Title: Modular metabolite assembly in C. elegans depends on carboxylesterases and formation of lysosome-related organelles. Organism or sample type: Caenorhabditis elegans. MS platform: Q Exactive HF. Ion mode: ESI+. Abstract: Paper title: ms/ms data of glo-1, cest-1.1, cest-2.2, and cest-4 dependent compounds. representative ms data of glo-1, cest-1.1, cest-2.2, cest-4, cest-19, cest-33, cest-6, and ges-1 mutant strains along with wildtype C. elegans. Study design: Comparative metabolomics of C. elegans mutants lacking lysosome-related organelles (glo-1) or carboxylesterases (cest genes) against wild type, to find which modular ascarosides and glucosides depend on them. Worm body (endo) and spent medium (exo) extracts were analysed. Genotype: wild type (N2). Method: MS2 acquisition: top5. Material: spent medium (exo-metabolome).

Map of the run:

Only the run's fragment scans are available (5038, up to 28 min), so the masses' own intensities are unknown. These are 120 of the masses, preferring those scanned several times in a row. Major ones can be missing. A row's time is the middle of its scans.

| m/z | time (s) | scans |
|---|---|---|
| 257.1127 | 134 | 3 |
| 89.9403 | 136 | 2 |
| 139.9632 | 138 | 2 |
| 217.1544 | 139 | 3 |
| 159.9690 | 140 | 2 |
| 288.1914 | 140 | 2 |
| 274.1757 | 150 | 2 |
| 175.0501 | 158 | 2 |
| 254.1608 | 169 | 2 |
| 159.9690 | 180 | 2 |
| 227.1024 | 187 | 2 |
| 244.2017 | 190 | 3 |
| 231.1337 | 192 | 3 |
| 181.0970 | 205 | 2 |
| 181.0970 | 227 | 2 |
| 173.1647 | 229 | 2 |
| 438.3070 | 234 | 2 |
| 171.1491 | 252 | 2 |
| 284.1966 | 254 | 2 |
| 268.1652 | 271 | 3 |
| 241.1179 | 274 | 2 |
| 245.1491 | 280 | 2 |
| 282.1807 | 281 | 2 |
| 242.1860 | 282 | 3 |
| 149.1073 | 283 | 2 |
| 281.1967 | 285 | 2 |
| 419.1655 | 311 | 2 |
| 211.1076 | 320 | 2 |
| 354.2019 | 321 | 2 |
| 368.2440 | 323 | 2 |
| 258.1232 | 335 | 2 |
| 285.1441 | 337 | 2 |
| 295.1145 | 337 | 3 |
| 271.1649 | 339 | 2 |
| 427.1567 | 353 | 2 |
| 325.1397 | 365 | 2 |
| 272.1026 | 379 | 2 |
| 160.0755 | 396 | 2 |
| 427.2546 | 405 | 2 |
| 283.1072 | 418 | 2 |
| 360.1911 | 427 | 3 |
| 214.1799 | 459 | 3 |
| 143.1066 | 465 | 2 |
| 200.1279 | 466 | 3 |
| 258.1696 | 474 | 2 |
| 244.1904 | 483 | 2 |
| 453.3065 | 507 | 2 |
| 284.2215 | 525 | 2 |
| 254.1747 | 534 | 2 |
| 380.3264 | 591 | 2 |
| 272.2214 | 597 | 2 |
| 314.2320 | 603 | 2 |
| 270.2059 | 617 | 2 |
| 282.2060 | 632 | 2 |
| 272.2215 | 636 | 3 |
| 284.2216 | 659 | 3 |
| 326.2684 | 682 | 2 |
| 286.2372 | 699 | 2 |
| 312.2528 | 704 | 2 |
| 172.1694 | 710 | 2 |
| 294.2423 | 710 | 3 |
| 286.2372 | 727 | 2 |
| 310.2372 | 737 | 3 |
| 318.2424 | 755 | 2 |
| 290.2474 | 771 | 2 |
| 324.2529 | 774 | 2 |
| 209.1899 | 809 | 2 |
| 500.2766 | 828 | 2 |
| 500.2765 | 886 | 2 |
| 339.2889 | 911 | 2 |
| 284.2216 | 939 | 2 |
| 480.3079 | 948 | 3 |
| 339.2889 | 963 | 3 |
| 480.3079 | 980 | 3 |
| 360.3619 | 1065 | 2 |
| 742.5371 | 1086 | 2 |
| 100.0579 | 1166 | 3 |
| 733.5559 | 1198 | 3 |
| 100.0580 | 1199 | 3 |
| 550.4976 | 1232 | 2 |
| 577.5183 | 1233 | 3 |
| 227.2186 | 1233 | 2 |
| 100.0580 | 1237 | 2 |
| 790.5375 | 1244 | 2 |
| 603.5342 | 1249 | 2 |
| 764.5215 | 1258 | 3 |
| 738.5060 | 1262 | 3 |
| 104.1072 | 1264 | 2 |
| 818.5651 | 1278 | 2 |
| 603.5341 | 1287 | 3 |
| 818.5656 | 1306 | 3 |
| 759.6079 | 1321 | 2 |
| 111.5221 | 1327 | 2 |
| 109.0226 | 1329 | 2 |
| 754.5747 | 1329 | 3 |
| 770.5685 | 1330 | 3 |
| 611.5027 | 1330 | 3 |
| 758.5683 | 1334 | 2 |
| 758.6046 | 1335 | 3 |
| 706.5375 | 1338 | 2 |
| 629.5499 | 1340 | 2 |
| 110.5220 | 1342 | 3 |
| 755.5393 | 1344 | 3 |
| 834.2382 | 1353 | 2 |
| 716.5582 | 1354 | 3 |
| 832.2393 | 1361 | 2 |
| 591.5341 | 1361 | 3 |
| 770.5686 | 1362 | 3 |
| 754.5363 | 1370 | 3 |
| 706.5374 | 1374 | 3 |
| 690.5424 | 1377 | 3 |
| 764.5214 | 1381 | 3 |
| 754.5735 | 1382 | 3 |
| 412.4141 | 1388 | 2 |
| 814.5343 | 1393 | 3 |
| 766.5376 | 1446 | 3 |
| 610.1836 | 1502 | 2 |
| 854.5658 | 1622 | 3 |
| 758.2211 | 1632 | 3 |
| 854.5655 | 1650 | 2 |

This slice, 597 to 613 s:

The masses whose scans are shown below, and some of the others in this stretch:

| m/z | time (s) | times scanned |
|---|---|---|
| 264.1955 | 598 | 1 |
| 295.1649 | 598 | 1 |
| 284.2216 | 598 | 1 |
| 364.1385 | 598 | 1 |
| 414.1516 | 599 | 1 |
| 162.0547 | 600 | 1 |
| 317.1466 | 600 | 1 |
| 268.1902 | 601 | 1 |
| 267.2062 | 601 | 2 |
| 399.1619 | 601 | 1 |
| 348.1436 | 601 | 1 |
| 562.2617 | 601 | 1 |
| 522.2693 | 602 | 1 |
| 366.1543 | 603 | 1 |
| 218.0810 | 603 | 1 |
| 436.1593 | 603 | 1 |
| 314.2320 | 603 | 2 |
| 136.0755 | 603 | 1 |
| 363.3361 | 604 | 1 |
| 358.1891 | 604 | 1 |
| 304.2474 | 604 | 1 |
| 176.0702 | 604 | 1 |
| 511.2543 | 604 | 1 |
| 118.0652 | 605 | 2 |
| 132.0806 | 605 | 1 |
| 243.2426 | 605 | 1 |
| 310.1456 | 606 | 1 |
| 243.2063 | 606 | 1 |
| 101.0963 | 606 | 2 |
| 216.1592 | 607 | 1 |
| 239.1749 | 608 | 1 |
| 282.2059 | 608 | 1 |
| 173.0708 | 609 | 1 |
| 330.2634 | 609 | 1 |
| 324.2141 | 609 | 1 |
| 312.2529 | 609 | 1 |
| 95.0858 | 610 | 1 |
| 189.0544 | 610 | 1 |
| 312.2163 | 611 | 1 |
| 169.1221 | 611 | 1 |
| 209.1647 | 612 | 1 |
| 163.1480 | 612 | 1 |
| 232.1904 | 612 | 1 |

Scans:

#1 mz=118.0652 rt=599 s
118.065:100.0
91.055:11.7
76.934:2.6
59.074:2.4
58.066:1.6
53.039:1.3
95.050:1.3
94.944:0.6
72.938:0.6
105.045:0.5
Composition C8H8N+; not identified further. May be an in-source fragment.
Annotated peaks: m/z 53.039 C4H5+; m/z 91.055 C7H7+; m/z 118.065 C8H8N+ precursor

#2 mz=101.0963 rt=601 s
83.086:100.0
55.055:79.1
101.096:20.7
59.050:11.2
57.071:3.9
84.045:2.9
Composition C6H13O+; not identified further. May be an in-source fragment.
Annotated peaks: m/z 55.055 C4H7+; m/z 59.050 C3H7O+; m/z 83.086 C6H11+; m/z 101.096 C6H13O+ precursor

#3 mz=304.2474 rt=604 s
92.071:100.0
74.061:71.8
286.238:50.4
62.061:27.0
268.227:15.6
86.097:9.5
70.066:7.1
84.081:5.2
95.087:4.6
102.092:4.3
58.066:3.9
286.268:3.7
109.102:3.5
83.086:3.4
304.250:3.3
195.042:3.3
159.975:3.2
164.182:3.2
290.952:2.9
Likely formula C16H33NO4 ([M+H]+, ion C16H34NO4+).
Annotated peaks: m/z 62.061 C2H8NO+; m/z 70.066 C4H8N+; m/z 74.061 C3H8NO+; m/z 84.081 C5H10N+; m/z 86.097 C5H12N+; m/z 92.071 C3H10NO2+; m/z 95.087 C7H11+; m/z 102.092 C5H12NO+; m/z 268.227 C16H30NO2+; m/z 286.238 C16H32NO3+; m/z 304.250 C16H34NO4+ precursor

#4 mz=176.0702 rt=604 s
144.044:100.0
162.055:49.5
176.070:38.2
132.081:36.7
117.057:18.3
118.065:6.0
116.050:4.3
Likely formula C10H9NO2 ([M+H]+, ion C10H10NO2+). Likely class: Indoles and derivatives.
Annotated peaks: m/z 116.050 C8H6N+; m/z 117.057 C8H7N+•; m/z 118.065 C8H8N+; m/z 132.081 C9H10N+; m/z 144.044 C9H6NO+; m/z 162.055 C9H8NO2+; m/z 176.070 C10H10NO2+ precursor

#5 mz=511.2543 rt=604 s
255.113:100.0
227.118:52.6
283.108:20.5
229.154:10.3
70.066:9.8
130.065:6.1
Likely formula C27H34N4O6 ([M+H]+, ion C27H35N4O6+).

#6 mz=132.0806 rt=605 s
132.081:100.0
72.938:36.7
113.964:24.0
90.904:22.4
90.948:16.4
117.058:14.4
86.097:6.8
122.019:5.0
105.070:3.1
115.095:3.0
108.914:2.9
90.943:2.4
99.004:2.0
Ion formula probably C9H10N+.

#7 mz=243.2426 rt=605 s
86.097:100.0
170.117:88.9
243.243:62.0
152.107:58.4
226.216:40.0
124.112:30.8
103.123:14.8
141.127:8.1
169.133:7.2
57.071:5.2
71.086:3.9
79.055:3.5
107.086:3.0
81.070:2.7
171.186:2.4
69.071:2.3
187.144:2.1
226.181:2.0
Likely formula C14H30N2O ([M+H]+, ion C14H31N2O+).
Annotated peaks: m/z 57.071 C4H9+; m/z 86.097 C5H12N+; m/z 103.123 C5H15N2+; m/z 124.112 C8H14N+; m/z 141.127 C9H17O+; m/z 226.216 C14H28NO+; m/z 243.243 C14H31N2O+ precursor

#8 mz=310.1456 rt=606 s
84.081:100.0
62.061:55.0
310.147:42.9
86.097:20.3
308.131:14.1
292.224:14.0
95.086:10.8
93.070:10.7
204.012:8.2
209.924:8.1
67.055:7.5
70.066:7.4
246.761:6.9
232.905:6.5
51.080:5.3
Low-mass fragments fit 95.086 C7H11+, 93.070 C7H9+, 86.097 C5H12N+, 84.081 C5H10N+, 70.066 C4H8N+, 62.061 C2H8NO+. Often a marker: 86.097 (leucine or isoleucine immonium), 84.081 (lysine or pipecolate immonium); isomers are possible.

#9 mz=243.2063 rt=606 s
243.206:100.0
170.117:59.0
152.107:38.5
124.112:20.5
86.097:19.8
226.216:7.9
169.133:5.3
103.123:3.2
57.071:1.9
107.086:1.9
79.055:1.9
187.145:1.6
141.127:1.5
Low-mass fragments fit 124.112 C8H14N+, 103.123 C5H15N2+, 86.097 C5H12N+. Often a marker: 86.097 (leucine or isoleucine immonium); isomers are possible.

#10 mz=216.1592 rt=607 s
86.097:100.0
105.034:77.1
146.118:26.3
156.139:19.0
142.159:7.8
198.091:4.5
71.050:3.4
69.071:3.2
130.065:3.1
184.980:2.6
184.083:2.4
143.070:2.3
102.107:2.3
Likely formula C11H21NO3 ([M+H]+, ion C11H22NO3+). Likely class: Carboxylic acids and derivatives.
Annotated peaks: m/z 86.097 C5H12N+; m/z 105.034 C7H5O+; m/z 142.159 C9H20N+; m/z 146.118 C7H16NO2+; m/z 156.139 C9H18NO+

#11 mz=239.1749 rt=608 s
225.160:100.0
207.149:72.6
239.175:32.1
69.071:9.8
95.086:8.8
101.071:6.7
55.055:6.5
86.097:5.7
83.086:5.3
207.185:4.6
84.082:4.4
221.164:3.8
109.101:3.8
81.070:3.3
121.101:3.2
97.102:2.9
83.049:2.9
Ion formula probably C13H23N2O2+.
Annotated peaks: m/z 55.055 C4H7+; m/z 69.071 C5H9+; m/z 83.086 C6H11+; m/z 84.082 C5H10N+; m/z 86.097 C5H12N+; m/z 95.086 C7H11+; m/z 101.071 C4H9N2O+; m/z 207.149 C12H19N2O+; m/z 225.160 C12H21N2O2+; m/z 239.175 C13H23N2O2+ precursor

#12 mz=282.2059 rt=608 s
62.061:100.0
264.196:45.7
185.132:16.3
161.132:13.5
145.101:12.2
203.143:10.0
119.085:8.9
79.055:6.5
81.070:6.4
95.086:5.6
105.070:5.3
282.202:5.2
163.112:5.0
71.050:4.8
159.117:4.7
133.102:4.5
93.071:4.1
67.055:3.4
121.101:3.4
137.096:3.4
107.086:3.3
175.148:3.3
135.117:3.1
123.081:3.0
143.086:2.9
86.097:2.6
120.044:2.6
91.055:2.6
A weak lead: NAE 14:3;O, C16H27NO3, [M+H]+.
Annotated peaks: m/z 62.061 C2H8NO+; m/z 71.050 C4H7O+; m/z 79.055 C6H7+; m/z 81.070 C6H9+; m/z 93.071 C7H9+; m/z 95.086 C7H11+; m/z 105.070 C8H9+; m/z 119.085 C9H11+; m/z 133.102 C10H13+; m/z 145.101 C11H13+; m/z 161.132 C12H17+; m/z 163.112 C11H15O+; m/z 185.132 C14H17+; m/z 203.143 C14H19O+

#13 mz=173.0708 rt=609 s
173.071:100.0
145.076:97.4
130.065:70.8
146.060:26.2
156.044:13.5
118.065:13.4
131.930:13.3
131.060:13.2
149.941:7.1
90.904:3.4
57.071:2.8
Composition C10H9N2O+; not identified further.
Annotated peaks: m/z 118.065 C8H8N+; m/z 130.065 C9H8N+; m/z 131.060 C8H7N2+; m/z 145.076 C9H9N2+; m/z 146.060 C9H8NO+; m/z 156.044 C10H6NO+; m/z 173.071 C10H9N2O+ precursor

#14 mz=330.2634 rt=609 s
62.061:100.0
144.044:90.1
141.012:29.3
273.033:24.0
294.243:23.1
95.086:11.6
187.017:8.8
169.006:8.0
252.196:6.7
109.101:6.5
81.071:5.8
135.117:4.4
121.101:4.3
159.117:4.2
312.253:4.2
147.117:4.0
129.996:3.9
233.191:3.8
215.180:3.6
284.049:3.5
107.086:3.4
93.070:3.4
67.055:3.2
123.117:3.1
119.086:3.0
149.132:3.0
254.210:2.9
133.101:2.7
Likely formula C18H35NO4 ([M+H]+, ion C18H36NO4+).

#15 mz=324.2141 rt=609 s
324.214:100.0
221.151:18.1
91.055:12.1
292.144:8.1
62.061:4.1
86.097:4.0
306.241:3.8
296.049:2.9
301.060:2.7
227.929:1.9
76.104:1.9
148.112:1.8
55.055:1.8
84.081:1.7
Likely formula C16H31NO4 ([M+Na]+, ion C16H31NNaO4+). This ion alone may not settle the call.
Annotated peaks: m/z 55.055 C4H7+; m/z 62.061 C2H8NO+; m/z 84.081 C5H10N+; m/z 86.097 C5H12N+; m/z 91.055 C7H7+; m/z 148.112 C10H14N+; m/z 221.151 C12H22NaO2+; m/z 324.214 C16H31NNaO4+ precursor

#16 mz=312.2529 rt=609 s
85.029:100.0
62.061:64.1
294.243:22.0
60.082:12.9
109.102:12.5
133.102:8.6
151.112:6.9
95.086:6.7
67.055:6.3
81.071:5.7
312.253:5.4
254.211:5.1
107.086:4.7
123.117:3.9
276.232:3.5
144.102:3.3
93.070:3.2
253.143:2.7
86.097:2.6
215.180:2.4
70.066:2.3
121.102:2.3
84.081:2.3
Comes out with scan 14, and together they fit one molecule, C18H35NO4, as [M+H]+ there and [M+H-H2O]+ here. So this ion is probably C18H34NO3+.
Annotated peaks: m/z 60.082 C3H10N+; m/z 62.061 C2H8NO+; m/z 67.055 C5H7+; m/z 81.071 C6H9+; m/z 85.029 C4H5O2+; m/z 95.086 C7H11+; m/z 107.086 C8H11+; m/z 109.102 C8H13+; m/z 133.102 C10H13+; m/z 151.112 C10H15O+; m/z 254.211 C15H28NO2+; m/z 294.243 C18H32NO2+; m/z 312.253 C18H34NO3+ precursor

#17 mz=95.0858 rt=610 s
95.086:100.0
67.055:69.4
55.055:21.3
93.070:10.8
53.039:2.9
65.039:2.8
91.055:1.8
Composition C7H11+; not identified further.
Annotated peaks: m/z 53.039 C4H5+; m/z 55.055 C4H7+; m/z 65.039 C5H5+; m/z 67.055 C5H7+; m/z 95.086 C7H11+ precursor

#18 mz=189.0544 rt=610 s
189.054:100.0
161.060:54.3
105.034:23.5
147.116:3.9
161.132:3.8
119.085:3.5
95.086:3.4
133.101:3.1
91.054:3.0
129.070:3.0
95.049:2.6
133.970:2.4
Composition C11H9O3+; not identified further.
Annotated peaks: m/z 91.054 C7H7+; m/z 105.034 C7H5O+; m/z 161.060 C10H9O2+; m/z 189.054 C11H9O3+ precursor
Chance of each structure for C11H8O3 [M+H]+: 4-Methoxy-1,2-naphthoquinone, COC1=CC(=O)C(=O)c2ccccc21 (8%); 2-Methoxy-1,4-naphthoquinone, COC1=CC(=O)c2ccccc2C1=O (3%); something else (89%)

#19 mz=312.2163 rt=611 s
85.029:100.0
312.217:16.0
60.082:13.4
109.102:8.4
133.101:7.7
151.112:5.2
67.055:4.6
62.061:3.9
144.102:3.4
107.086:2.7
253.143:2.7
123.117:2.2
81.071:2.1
CAR 10:2, C17H29NO4, [M+H]+; acylcarnitine by its class-specific fragments.
Annotated peaks: m/z 60.082 C3H10N+; m/z 67.055 C5H7+; m/z 85.029 C4H5O2+; m/z 109.102 C8H13+; m/z 133.101 C10H13+; m/z 151.112 C10H15O+; m/z 312.217 C17H30NO4+ precursor

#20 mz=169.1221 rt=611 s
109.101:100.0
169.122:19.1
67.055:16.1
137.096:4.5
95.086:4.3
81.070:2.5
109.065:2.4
Composition C10H17O2+; not identified further.
Annotated peaks: m/z 67.055 C5H7+; m/z 95.086 C7H11+; m/z 109.101 C8H13+; m/z 137.096 C9H13O+; m/z 169.122 C10H17O2+ precursor

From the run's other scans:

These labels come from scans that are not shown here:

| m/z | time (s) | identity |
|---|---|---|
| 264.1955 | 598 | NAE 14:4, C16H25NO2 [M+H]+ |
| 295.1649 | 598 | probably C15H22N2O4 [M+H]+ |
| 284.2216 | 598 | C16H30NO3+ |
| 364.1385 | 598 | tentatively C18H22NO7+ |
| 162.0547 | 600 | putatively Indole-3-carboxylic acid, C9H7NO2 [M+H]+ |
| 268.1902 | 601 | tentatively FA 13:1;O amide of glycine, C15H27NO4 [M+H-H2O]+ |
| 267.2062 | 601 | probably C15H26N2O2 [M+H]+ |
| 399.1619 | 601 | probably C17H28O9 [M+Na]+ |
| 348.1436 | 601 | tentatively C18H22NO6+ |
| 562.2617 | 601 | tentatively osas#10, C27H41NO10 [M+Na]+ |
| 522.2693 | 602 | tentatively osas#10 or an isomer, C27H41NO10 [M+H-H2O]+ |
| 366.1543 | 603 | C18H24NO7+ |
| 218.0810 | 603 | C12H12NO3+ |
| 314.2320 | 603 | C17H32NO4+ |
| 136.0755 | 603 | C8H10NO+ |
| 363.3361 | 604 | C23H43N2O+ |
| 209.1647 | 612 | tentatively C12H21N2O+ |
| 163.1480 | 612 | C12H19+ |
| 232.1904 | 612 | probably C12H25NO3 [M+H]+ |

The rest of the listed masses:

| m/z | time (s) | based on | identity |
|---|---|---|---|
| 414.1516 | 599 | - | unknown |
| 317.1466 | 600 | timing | probably [M+Na]+ of the molecule that gives 295.1649 (C15H22N2O4) |
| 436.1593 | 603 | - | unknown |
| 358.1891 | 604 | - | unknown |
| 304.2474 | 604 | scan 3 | probably C16H33NO4 [M+H]+ |
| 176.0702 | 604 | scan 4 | probably C10H9NO2 [M+H]+ |
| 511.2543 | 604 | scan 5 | probably C27H34N4O6 [M+H]+ |
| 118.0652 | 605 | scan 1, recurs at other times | C8H8N+ (perhaps background, or a peak's tail) |
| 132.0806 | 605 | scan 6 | tentatively C9H10N+ |
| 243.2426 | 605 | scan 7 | probably C14H30N2O [M+H]+ |
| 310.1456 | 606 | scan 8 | unknown |
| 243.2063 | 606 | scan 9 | unknown |
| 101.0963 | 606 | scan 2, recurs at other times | C6H13O+ (perhaps background, or a peak's tail) |
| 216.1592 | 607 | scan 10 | probably C11H21NO3 [M+H]+ |
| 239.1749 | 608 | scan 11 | tentatively C13H23N2O2+ |
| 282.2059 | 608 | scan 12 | tentatively NAE 14:3;O, C16H27NO3 [M+H]+ |
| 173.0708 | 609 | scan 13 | C10H9N2O+ |
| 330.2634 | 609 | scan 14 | probably C18H35NO4 [M+H]+ |
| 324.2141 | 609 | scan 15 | probably C16H31NO4 [M+Na]+ |
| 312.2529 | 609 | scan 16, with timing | probably [M+H-H2O]+ of the molecule that gives 330.2634 (C18H35NO4) |
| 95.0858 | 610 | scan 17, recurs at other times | C7H11+ (perhaps background, or a peak's tail) |
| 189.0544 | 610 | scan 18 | C11H9O3+ |
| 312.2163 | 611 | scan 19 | CAR 10:2, C17H29NO4 [M+H]+ |
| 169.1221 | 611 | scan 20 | C10H17O2+ |

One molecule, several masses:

- At 598 s, 2 masses probably come from one molecule, C15H22N2O4: 295.1649 [M+H]+ and 317.1466 [M+Na]+.
- At 609 s, 2 masses probably come from one molecule, C18H35NO4: 330.2634 [M+H]+ and 312.2529 [M+H-H2O]+.